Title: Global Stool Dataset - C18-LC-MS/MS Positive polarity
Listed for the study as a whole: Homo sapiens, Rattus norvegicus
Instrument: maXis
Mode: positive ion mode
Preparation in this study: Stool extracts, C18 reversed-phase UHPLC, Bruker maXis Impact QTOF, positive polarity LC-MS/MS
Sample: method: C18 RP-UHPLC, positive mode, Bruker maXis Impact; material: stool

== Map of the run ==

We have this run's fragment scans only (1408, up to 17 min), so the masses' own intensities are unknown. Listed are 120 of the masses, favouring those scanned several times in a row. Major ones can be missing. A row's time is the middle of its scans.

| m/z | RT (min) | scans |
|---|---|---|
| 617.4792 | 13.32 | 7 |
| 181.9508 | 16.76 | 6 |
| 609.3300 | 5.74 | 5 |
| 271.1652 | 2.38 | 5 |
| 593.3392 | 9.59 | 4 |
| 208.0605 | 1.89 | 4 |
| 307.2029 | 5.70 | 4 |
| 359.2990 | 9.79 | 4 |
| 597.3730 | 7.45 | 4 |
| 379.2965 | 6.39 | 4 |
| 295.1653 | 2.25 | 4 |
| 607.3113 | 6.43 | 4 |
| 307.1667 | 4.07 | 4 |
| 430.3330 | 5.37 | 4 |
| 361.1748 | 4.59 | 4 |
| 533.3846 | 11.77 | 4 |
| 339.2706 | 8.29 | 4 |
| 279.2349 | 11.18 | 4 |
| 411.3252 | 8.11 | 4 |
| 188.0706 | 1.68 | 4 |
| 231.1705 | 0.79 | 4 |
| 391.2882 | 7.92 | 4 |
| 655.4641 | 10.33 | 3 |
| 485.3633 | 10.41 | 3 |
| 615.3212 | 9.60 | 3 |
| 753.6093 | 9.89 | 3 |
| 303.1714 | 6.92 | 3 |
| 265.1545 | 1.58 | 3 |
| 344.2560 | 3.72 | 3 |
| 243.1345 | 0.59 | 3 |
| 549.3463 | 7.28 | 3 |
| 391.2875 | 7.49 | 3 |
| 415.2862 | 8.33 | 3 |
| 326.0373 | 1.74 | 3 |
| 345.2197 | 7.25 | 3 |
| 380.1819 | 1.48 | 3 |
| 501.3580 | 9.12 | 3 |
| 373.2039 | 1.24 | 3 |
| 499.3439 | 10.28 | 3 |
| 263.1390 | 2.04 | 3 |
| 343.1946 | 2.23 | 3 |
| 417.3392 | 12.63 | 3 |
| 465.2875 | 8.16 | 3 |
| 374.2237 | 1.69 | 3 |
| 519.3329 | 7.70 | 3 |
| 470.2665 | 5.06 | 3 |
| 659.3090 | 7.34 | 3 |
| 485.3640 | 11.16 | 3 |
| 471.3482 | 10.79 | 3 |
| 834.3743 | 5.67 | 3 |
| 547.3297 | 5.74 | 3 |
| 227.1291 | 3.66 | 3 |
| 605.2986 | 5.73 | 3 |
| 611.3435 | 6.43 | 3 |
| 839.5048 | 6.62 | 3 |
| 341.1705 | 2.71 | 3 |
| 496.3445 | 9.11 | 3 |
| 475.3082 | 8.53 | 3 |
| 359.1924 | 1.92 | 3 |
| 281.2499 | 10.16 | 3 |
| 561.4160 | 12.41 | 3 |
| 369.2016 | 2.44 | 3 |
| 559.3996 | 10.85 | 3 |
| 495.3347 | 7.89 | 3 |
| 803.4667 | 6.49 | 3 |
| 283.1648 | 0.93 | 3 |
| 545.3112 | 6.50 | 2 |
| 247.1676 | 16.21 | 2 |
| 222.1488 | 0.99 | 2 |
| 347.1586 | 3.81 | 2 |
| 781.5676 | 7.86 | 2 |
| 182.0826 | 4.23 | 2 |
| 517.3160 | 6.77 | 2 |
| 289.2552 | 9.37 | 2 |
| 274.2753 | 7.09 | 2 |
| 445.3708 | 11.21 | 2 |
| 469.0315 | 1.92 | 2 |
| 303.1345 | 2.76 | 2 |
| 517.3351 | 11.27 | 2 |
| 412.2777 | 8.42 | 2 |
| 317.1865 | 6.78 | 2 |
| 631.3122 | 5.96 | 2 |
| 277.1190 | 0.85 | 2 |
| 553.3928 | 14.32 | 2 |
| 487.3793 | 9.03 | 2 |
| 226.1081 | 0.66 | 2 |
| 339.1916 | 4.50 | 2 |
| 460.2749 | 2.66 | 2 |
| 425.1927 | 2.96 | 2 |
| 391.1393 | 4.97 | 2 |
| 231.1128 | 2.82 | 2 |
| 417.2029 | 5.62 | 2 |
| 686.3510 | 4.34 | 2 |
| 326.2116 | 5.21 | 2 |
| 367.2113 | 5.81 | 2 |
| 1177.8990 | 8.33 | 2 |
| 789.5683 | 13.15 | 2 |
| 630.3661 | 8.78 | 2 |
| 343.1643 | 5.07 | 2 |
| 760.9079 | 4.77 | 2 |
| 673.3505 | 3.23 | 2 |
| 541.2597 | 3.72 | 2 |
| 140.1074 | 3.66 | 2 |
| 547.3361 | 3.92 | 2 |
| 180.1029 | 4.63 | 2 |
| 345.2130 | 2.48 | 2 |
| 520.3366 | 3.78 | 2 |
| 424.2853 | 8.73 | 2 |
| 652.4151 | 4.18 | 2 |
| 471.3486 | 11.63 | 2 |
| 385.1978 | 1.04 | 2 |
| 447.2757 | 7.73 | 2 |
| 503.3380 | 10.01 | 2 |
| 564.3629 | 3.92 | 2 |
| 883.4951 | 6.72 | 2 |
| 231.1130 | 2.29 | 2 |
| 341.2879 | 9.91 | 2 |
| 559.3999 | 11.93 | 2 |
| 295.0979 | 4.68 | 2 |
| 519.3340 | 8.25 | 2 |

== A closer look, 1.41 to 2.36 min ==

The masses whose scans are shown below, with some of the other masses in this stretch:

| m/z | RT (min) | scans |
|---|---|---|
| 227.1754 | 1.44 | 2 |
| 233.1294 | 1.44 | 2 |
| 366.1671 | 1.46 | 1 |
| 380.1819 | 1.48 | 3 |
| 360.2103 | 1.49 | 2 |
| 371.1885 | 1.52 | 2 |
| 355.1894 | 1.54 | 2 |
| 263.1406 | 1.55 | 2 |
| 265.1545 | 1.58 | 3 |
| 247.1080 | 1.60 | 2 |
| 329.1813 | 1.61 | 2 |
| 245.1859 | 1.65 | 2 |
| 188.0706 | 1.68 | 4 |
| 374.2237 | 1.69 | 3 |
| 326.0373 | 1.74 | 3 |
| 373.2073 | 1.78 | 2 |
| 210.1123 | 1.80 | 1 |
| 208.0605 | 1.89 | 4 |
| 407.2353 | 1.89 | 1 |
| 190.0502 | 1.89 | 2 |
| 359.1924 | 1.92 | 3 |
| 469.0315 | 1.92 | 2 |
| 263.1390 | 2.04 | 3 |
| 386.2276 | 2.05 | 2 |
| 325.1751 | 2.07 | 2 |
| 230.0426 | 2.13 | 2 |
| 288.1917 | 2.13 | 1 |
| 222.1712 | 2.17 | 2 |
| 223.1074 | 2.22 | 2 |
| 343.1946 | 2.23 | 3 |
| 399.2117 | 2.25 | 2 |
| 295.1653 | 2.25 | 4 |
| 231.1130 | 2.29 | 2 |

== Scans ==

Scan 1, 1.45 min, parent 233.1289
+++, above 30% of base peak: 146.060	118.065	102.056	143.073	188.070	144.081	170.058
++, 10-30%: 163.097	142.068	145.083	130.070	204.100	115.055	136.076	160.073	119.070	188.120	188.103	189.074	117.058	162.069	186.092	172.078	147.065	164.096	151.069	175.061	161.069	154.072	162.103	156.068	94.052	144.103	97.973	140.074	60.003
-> Ion formula probably C13H17N2O2+. Confidence 0.80.
Fragment ions:
- 102.056 C4H8NO2+
- 115.055 C9H7+
- 118.065 C8H8N+
- 136.076 C8H10NO+ (loss of C5H7NO)
- 142.068 C10H8N+ (loss of C3H9NO2)
- 144.081 C10H10N+ (loss of C3H7NO2)
- 144.103 C7H14NO2+ (loss of C6H3N)
- 146.060 C9H8NO+ (loss of C4H9NO)
- 172.078 C11H10NO+ (loss of C2H7NO)
- 186.092 C12H12NO+ (loss of CH5NO)
- 188.070 C11H10NO2+ (loss of C2H7N)

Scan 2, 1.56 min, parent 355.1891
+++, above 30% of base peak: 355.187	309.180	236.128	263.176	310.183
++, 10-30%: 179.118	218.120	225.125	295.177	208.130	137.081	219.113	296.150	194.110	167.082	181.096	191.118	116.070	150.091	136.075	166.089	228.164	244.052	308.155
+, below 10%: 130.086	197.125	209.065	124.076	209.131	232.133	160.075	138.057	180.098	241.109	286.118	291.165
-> Ranked ion formulas (unconfirmed): C17H27N2O6+ 0.62. The first would be C17H26N2O6 as [M+H]+. Assuming C17H27N2O6+: fragment formulas: 309.180 C16H25N2O4+, 296.150 C15H22NO5+, 263.176 C15H23N2O2+, 241.109 C12H17O5+, 236.128 C13H18NO3+, 232.133 C14H18NO2+, 225.125 C11H17N2O3+, 219.113 C12H15N2O2+, 218.120 C13H16NO2+, 209.131 C11H17N2O2+, 191.118 C11H15N2O+, 179.118 C10H15N2O+, 167.082 C8H11N2O2+, 160.075 C10H10NO+, 150.091 C9H12NO+, 138.057 C7H8NO2+, 137.081 C5H13O4+, 136.075 C8H10NO+, 130.086 C6H12NO2+, 124.076 C7H10NO+, 116.070 C5H10NO2+.

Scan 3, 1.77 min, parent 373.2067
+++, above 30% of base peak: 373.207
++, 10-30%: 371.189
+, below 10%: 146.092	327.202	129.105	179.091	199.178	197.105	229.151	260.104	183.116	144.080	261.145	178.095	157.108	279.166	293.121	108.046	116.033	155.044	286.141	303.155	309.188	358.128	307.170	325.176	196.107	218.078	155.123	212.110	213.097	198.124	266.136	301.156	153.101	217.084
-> Ion formula probably C22H29O5+. The call may need more than this one scan.

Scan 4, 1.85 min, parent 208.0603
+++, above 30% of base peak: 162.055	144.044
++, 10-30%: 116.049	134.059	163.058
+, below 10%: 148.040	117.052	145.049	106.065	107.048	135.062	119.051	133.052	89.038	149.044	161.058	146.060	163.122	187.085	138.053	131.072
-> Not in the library, but it fragments like 2-oxo-1,2,3,4-tetrahydroquinoline-4-carboxylic acid (O=C1CC(C(=O)O)c2ccccc2N1) offset by +15.9949 = +O. (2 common, 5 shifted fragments) Formula C10H9NO4, [M+H]+. Likely change: an extra oxygen (hydroxylated or oxidized form). The formula is firmer than the structure.
Fragment ions:
- 107.048 C7H7O+
- 119.051 C8H7O+ (loss of C2H3NO3)
- 134.059 C8H8NO+ (loss of C2H2O3)
- 144.044 C9H6NO+ (loss of CH2O2 + H2O)
- 146.060 C9H8NO+ (loss of CH2O3)
- 148.040 C8H6NO2+ (loss of C2H4O2)
- 162.055 C9H8NO2+ (loss of CH2O2)

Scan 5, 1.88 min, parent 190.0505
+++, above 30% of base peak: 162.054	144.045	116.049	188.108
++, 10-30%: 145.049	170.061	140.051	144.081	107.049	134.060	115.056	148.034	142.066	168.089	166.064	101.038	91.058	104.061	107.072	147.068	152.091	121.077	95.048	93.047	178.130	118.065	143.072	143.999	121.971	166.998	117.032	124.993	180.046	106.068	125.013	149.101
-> C10H8NO3+; most likely C10H7NO3 as [M+H]+. No structure assigned. Much of the strong signal is not assigned to this ion.

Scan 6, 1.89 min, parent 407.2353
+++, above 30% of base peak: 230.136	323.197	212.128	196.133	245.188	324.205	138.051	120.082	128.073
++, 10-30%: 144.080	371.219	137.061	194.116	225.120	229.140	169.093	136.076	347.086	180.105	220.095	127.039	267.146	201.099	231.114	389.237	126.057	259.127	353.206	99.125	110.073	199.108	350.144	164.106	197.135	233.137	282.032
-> Precursor loses 3 H2O to 353.206. Small ions: 128.073 C6H10NO2+, 120.082 C8H10N+.

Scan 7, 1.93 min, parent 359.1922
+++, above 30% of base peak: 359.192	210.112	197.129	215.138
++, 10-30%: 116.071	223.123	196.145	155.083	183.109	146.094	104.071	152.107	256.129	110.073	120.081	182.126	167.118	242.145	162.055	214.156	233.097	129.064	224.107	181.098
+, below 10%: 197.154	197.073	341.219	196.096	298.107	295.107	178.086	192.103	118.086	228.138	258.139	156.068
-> Small ions: 118.086 C5H12NO2+, 116.071 C5H10NO2+, 104.071 C4H10NO2+.

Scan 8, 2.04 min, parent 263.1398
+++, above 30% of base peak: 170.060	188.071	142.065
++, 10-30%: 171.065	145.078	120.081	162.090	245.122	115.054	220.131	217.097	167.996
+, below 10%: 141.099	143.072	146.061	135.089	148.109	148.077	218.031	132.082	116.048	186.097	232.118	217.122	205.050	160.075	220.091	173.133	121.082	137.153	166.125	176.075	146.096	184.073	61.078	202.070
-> Ion formula probably C14H19N2O3+. A better scan would help confirm this. Confidence 0.72.
Fragment ions:
- 61.078 C2H9N2+
- 115.054 C9H7+
- 116.048 C8H6N+
- 120.081 C8H10N+
- 132.082 C9H10N+
- 142.065 C10H8N+
- 143.072 C7H11O3+
- 145.078 C9H9N2+
- 146.061 C9H8NO+
- 146.096 C10H12N+
- 148.077 C9H10NO+
- 160.075 C10H10NO+
- 166.125 C10H16NO+ (loss of C4H3NO2)
- 170.060 C11H8NO+
- 173.133 C13H17+ (loss of CH2N2O3)
- 188.071 C11H10NO2+ (loss of C3H9NO)
- 217.097 C12H13N2O2+ (loss of C2H6O)

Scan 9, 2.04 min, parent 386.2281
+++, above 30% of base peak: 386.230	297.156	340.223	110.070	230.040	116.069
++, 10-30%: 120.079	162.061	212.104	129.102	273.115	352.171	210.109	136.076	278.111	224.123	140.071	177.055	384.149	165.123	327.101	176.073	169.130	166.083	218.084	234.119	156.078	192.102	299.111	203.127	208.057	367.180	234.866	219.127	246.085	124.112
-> Precursor loses CH2O2 to 340.223. Small ions: 165.123 C6H17N2O3+.

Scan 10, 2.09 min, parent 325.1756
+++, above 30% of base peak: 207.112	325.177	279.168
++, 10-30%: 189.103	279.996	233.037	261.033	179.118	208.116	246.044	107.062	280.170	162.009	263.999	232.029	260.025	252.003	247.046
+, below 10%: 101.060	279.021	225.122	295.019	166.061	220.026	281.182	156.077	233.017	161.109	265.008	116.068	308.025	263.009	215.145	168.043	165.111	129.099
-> Precursor loses CH2O2 to 279.168, C6H10O4 to 179.118.

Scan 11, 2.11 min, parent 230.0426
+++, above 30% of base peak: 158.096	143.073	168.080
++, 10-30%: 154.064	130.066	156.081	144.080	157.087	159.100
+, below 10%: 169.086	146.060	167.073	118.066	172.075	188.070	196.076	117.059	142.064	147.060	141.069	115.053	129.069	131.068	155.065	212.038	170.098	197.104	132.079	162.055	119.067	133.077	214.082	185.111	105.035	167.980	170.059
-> The ion is C10H9NNaO4+. This ion alone may not settle the call. Much of the strong signal is not assigned to this ion.

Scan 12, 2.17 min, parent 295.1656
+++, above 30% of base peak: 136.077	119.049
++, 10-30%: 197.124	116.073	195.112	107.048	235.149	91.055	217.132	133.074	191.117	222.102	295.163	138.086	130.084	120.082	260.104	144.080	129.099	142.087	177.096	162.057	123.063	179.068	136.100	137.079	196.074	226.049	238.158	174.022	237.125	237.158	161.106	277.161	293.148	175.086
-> Ion formula probably C15H23N2O4+. Confidence 0.55. Likely class: Carboxylic acids and derivatives.
Fragment ions:
- 91.055 C7H7+
- 107.048 C7H7O+
- 116.073 C5H10NO2+
- 119.049 C8H7O+
- 120.082 C8H10N+
- 136.077 C8H10NO+
- 142.087 C7H12NO2+
- 144.080 C10H10N+
- 162.057 C9H8NO2+
- 175.086 C10H11N2O+
- 195.112 C10H15N2O2+
- 237.125 C12H17N2O3+ (loss of C3H6O)

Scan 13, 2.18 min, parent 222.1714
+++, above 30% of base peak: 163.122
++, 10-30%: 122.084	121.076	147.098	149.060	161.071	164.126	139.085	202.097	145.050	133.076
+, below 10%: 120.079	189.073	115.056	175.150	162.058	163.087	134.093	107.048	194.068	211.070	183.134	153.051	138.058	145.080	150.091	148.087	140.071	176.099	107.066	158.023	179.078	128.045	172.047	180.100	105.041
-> Ion formula probably C11H20N5+. The call may need more than this one scan. Confidence 0.66.
Fragment ions:
- 121.076 C7H9N2+
- 133.076 C8H9N2+ (loss of C3H11N3)
- 148.087 C8H10N3+ (loss of C3H10N2)
- 163.122 C10H15N2+ (loss of CH5N3)

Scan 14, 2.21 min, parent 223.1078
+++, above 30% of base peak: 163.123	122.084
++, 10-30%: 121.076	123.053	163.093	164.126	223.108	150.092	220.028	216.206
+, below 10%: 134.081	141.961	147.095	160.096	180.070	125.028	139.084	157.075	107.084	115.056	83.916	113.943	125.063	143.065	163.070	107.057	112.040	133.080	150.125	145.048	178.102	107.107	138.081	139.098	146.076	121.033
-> Small ions: 134.081 C5H12NO3+. Ranked ion formulas (unconfirmed): C11H15N2O3+ 0.17.

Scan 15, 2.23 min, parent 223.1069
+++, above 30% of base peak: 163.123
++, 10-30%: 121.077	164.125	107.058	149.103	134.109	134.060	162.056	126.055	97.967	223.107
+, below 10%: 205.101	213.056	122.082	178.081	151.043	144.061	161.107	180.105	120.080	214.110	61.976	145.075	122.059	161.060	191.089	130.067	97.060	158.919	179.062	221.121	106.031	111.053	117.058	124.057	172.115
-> Ranked ion formulas (unconfirmed): C11H15N2O3+ 0.10.

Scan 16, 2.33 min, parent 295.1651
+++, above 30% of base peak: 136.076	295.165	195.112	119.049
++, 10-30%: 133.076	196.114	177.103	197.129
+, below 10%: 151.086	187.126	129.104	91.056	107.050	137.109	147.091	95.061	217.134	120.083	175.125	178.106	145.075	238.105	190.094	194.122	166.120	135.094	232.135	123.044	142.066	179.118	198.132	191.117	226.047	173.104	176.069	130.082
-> Tentatively H-Tyr-Ile-OH, CCC(C)C(NC(=O)C(N)Cc1ccc(O)cc1)C(=O)O or a related isomer (C15H22N2O4, [M+H]+). Confidence 0.56. Likely class: Carboxylic acids and derivatives.
Fragment ions:
- 91.056 C7H7+
- 95.061 C5H7N2+
- 107.050 C7H7O+
- 119.049 C8H7O+
- 120.083 C8H10N+
- 123.044 C7H7O2+
- 129.104 C6H13N2O+
- 133.076 C8H9N2+
- 135.094 C8H11N2+
- 136.076 C8H10NO+
- 137.109 C8H13N2+
- 142.066 C10H8N+
- 147.091 C9H11N2+
- 151.086 C8H11N2O+
- 175.125 C11H15N2+
- 177.103 C10H13N2O+
- 179.118 C10H15N2O+
- 187.126 C12H15N2+
- 191.117 C11H15N2O+
- 195.112 C10H15N2O2+
- 197.129 C10H17N2O2+ (loss of C5H6O2)
- 217.134 C13H17N2O+ (loss of C2H6O3)
- 232.135 C14H18NO2+ (loss of CH5NO2)
- 295.165 precursor

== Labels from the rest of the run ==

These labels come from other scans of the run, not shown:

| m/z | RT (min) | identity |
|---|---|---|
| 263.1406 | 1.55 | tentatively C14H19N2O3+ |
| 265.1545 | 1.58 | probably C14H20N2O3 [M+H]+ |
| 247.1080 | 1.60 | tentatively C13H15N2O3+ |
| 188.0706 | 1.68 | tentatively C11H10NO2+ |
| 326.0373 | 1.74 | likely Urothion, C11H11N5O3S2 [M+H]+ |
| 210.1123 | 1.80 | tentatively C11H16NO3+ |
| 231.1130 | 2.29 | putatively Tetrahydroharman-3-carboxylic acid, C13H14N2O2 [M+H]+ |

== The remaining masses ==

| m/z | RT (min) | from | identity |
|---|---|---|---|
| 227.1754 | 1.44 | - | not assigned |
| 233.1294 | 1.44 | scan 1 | tentatively C13H17N2O2+ |
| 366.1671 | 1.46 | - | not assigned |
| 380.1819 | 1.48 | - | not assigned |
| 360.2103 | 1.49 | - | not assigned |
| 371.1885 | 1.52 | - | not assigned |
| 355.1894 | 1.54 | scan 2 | not assigned |
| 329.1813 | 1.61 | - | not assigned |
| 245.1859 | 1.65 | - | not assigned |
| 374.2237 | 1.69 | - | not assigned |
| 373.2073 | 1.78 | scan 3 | tentatively C22H29O5+ |
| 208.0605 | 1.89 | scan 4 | probably C10H9NO4 [M+H]+ |
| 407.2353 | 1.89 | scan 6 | not assigned |
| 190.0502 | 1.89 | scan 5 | probably C10H7NO3 [M+H]+ (the spectrum may be mixed) |
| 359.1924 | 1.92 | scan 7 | not assigned |
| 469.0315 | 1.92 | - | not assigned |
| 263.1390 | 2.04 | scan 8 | tentatively C14H19N2O3+ |
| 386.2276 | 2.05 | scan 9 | not assigned |
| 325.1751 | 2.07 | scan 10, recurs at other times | not assigned (perhaps background, or a peak's tail) |
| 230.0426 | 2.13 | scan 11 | probably C10H9NNaO4+ (the spectrum may be mixed) |
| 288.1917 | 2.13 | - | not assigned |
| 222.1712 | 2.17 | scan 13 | tentatively C11H20N5+ |
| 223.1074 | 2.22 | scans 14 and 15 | not assigned |
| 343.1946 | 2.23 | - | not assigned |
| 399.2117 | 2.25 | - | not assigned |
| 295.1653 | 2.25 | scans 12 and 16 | tentatively H-Tyr-Ile-OH or an isomer, C15H22N2O4 [M+H]+ |